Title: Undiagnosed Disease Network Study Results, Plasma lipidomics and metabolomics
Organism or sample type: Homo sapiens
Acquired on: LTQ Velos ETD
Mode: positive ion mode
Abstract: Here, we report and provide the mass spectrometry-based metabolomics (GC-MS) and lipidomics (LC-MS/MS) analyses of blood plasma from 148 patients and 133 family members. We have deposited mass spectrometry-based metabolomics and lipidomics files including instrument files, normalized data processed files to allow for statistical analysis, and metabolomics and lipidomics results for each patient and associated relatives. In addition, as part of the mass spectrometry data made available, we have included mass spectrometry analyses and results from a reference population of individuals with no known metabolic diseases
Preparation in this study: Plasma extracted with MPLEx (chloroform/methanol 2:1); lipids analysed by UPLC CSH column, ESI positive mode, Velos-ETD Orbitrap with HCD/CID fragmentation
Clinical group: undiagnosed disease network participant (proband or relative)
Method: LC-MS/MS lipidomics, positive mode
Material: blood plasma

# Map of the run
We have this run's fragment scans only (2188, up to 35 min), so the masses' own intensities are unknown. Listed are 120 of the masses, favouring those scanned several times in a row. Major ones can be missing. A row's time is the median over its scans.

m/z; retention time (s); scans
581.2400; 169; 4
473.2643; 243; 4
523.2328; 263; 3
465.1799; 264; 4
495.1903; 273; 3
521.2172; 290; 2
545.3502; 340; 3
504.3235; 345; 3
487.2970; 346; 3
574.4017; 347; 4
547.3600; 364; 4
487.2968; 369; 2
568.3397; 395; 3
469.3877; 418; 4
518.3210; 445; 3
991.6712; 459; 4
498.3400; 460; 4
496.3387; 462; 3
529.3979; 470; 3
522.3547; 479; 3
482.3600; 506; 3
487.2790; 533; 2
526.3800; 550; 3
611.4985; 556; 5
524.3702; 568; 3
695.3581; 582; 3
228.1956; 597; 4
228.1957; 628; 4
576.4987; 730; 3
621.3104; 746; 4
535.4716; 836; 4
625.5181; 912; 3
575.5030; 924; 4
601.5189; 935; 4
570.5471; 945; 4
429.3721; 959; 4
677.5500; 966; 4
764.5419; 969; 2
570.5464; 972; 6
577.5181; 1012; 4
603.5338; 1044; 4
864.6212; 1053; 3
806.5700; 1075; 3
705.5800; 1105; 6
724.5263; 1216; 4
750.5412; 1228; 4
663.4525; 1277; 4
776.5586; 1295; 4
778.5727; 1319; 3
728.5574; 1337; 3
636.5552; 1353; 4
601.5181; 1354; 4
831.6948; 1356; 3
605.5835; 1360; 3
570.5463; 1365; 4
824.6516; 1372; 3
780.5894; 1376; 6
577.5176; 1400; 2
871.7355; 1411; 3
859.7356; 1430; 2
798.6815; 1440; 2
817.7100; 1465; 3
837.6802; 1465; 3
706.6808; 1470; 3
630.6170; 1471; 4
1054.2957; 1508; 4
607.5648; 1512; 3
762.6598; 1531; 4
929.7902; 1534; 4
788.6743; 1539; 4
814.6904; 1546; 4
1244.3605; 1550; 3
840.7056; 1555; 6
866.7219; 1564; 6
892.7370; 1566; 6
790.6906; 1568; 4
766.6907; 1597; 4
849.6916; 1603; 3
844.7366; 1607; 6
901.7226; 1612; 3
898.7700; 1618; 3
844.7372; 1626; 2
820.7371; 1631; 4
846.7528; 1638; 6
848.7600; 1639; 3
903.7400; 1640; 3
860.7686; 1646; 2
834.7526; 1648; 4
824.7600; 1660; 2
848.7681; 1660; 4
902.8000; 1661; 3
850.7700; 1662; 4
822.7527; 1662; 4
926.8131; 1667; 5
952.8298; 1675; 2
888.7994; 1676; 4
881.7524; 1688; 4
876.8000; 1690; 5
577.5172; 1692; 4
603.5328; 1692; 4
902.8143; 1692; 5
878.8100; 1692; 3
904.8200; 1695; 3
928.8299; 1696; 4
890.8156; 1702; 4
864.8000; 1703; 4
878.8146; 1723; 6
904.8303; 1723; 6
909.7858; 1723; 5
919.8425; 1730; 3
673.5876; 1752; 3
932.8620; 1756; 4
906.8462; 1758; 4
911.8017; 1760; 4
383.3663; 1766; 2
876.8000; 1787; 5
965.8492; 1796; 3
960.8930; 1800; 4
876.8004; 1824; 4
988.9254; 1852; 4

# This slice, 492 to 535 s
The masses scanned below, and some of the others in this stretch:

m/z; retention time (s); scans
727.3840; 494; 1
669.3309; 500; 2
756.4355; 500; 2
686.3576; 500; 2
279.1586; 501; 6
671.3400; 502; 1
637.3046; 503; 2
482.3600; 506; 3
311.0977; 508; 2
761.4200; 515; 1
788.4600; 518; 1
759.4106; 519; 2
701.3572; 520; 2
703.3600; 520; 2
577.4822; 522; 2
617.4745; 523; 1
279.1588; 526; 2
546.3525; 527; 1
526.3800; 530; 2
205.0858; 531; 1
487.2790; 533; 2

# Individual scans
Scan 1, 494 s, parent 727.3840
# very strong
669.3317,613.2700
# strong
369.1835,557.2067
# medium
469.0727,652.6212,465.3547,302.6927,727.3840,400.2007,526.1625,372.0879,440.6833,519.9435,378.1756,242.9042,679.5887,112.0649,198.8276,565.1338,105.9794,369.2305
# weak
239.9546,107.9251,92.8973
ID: Formula candidates: C32H59N2O16+, score 0.10.

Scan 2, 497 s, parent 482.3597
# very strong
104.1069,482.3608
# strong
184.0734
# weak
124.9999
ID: Probably LPC O-16:0, C24H52NO6P, as [M+H]+.
Peak formulas, by exact mass:
104.1069: C5H14NO+
184.0734: C5H15NO4P+
482.3608: precursor

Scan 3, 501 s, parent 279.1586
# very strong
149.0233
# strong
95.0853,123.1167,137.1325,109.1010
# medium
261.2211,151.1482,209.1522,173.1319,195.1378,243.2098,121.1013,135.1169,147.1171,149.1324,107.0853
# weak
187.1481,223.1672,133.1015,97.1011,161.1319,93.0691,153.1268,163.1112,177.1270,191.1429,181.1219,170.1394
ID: Ion C16H23O4+, likely [M+H]+ of C16H22O4; structure open. Likely class: Benzene and substituted derivatives.
Peak formulas, by exact mass:
95.0853: C7H11+
107.0853: C8H11+
109.1010: C8H13+
121.1013: C9H13+
123.1167: C9H15+
135.1169: C10H15+
137.1325: C10H17+
147.1171: C11H15+
149.0233: C8H5O3+
149.1324: C11H17+
151.1482: C11H19+
173.1319: C13H17+
195.1378: C12H19O2+ (loss of C4H4O2)

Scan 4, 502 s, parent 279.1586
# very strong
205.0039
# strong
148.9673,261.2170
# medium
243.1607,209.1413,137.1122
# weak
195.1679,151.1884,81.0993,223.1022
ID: Ion formula C16H23O4+; adduct and structure open. This scan alone may not settle the call. Some main peaks are unassigned, so the spectrum may be mixed.

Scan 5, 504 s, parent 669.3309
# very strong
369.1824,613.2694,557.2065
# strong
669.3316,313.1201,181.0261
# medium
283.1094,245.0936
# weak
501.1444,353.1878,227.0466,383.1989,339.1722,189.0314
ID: Formula candidates: C34H55O9P2+, score 0.22. Neutral losses: C4H8 to 613.2694.

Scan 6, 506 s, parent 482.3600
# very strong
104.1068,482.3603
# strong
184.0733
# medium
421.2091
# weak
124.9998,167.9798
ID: Probably LPC O-16:0, C24H52NO6P, as [M+H]+.
Peak formulas, by exact mass:
104.1068: C5H14NO+
184.0733: C5H15NO4P+
482.3603: precursor

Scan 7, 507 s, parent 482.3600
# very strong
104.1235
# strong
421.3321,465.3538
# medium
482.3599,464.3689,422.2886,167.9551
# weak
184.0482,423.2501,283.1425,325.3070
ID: Ion formula C24H53NO6P+; adduct and structure open. This scan alone may not settle the call. Some main peaks are unassigned, so the spectrum may be mixed.

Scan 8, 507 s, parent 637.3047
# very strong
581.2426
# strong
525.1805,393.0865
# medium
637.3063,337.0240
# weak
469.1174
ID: Tentatively CC(C)(C)c1ccc(OP2(=O)OCC3(CO2)COP(=O)(Oc2ccc(C(C)(C)C)cc2C(C)(C)C)OC3)c(C(C)(C)C)c1 (C33H50O8P2, [M+H]+). This scan alone may not settle the call.
Peak formulas, by exact mass:
337.0240: C11H15O8P2+
393.0865: C15H23O8P2+
525.1805: C25H35O8P2+
581.2426: C29H43O8P2+ (loss of C4H8)
637.3063: precursor
Ranked candidates for C33H50O8P2 [M+H]+:
CC(C)(C)c1ccc(OP2(=O)OCC3(CO2)COP(=O)(Oc2ccc(C(C)(C)C)cc2C(C)(C)C)OC3)c(C(C)(C)C)c1 0.59
none of these 0.41

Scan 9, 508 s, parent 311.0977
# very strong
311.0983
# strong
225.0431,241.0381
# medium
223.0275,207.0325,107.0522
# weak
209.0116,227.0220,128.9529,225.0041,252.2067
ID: Reads as siloxane background ion.

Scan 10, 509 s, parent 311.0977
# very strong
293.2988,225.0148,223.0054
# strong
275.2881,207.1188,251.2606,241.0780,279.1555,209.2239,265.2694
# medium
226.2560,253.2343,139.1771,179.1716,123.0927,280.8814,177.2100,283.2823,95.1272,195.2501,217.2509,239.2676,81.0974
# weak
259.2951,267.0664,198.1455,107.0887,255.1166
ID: Reads as siloxane background ion. This scan alone may not settle the call.

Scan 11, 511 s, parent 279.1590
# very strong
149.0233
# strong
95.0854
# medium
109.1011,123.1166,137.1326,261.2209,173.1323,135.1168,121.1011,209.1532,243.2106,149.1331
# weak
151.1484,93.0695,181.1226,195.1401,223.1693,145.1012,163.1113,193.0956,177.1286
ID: Ion C16H23O4+, likely [M+H]+ of C16H22O4; structure open. Likely class: Benzene and substituted derivatives.
Peak formulas, by exact mass:
95.0854: C7H11+
109.1011: C8H13+
121.1011: C9H13+
123.1166: C9H15+
135.1168: C10H15+
137.1326: C10H17+
149.0233: C8H5O3+
149.1331: C11H17+
173.1323: C13H17+
209.1532: C13H21O2+ (loss of C3H2O2)

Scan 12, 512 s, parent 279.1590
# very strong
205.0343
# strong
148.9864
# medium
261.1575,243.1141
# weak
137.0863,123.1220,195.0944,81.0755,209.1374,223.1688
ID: Ion formula C16H23O4+; adduct and structure open. This scan alone may not settle the call. Some main peaks are unassigned, so the spectrum may be mixed.

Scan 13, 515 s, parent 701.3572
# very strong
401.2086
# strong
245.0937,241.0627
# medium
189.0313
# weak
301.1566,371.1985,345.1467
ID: Best ion formula, uncertain: C35H59O10P2+.
Peak formulas, by exact mass:
189.0313: C7H10O4P+
241.0627: C11H14O4P+
245.0937: C11H18O4P+
401.2086: C20H34O6P+

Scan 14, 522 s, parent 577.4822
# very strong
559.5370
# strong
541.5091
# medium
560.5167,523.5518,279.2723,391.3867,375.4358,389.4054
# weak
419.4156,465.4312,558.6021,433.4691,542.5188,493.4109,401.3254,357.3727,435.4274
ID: Ion formula C36H65O5+; adduct and structure open. This scan alone may not settle the call. Some main peaks are unassigned, so the spectrum may be mixed.

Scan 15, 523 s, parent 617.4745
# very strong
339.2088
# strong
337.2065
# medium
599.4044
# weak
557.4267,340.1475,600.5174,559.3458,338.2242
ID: Best ion formula, uncertain: C36H66NaO6+. This scan alone may not settle the call.

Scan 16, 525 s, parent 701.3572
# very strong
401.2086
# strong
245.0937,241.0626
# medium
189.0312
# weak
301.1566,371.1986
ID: Best ion formula, uncertain: C35H59O10P2+.
Peak formulas, by exact mass:
189.0312: C7H10O4P+
241.0626: C11H14O4P+
245.0937: C11H18O4P+
401.2086: C20H34O6P+

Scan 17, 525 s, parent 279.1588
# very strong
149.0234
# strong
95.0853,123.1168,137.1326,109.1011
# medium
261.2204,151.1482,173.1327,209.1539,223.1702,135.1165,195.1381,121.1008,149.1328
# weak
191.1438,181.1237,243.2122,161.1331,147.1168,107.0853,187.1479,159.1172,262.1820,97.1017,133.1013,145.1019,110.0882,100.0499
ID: Ion C16H23O4+, likely [M+H]+ of C16H22O4; structure open. Likely class: Benzene and substituted derivatives. This scan alone may not settle the call.
Peak formulas, by exact mass:
95.0853: C7H11+
109.1011: C8H13+
121.1008: C9H13+
123.1168: C9H15+
135.1165: C10H15+
137.1326: C10H17+
149.0234: C8H5O3+
149.1328: C11H17+
151.1482: C11H19+
173.1327: C13H17+
195.1381: C12H19O2+ (loss of C4H4O2)
209.1539: C13H21O2+ (loss of C3H2O2)
Ranked candidates for C16H22O4 [M+H]+:
Dibutyl phthalate, CCCCOC(=O)c1ccccc1C(=O)OCCCC 0.18
Diisobutyl phthalate, CC(C)COC(=O)c1ccccc1C(=O)OCC(C)C 0.10
MEHP, CCCCC(CC)COC(=O)c1ccccc1C(=O)O 0.05
Octyl hydrogen phthalate, CCCCCCCCOC(=O)c1ccccc1C(=O)O 0.04
none of these 0.63

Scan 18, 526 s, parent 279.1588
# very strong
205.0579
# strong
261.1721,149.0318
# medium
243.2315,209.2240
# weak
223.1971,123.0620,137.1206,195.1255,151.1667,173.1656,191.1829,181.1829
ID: Ion formula C16H23O4+; adduct and structure open. This scan alone may not settle the call. Some main peaks are unassigned, so the spectrum may be mixed.

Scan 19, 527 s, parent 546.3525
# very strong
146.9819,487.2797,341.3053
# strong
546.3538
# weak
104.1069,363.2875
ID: Probably LPC 18:0, C26H54NO7P, as [M+Na]+.
Peak formulas, by exact mass:
146.9819: C2H5NaO4P+
341.3053: C21H41O3+
487.2797: C23H45NaO7P+ (loss of C3H9N)
546.3538: precursor

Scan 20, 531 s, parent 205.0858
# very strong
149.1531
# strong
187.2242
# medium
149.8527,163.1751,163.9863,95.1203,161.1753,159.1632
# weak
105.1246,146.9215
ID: Best ion formula, uncertain: C12H13O3+. This scan alone may not settle the call. Some main peaks are unassigned, so the spectrum may be mixed.

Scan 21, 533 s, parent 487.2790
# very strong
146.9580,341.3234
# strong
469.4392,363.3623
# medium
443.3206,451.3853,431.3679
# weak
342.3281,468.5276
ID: Best ion formula, uncertain: C23H45NaO7P+. This scan alone may not settle the call. Some main peaks are unassigned, so the spectrum may be mixed.

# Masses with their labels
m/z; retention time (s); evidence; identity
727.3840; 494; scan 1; not assigned
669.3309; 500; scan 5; not assigned
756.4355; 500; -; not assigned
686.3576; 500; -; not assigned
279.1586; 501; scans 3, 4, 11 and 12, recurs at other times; probably C16H22O4 [M+H]+ (perhaps background, or a peak's tail)
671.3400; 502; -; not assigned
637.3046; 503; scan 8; tentatively CC(C)(C)c1ccc(OP2(=O)OCC3(CO2)COP(=O)(Oc2ccc(C(C)(C)C)cc2C(C)(C)C)OC3)c(C(C)(C)C)c1, C33H50O8P2 [M+H]+, usually a lab contaminant
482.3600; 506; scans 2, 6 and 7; likely LPC O-16:0, C24H52NO6P [M+H]+
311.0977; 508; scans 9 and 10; probably a siloxane background ion
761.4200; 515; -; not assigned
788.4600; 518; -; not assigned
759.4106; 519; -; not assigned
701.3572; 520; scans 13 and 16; tentatively C35H59O10P2+
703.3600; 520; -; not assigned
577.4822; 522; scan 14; probably C36H65O5+ (the spectrum may be mixed)
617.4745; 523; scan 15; tentatively C36H66NaO6+
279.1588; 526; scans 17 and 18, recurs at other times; probably C16H22O4 [M+H]+ (perhaps background, or a peak's tail)
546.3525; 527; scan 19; likely LPC 18:0, C26H54NO7P [M+Na]+
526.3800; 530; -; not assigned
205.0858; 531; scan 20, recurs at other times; tentatively C12H13O3+ (the spectrum may be mixed) (perhaps background, or a peak's tail)
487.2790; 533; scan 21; tentatively C23H45NaO7P+ (the spectrum may be mixed)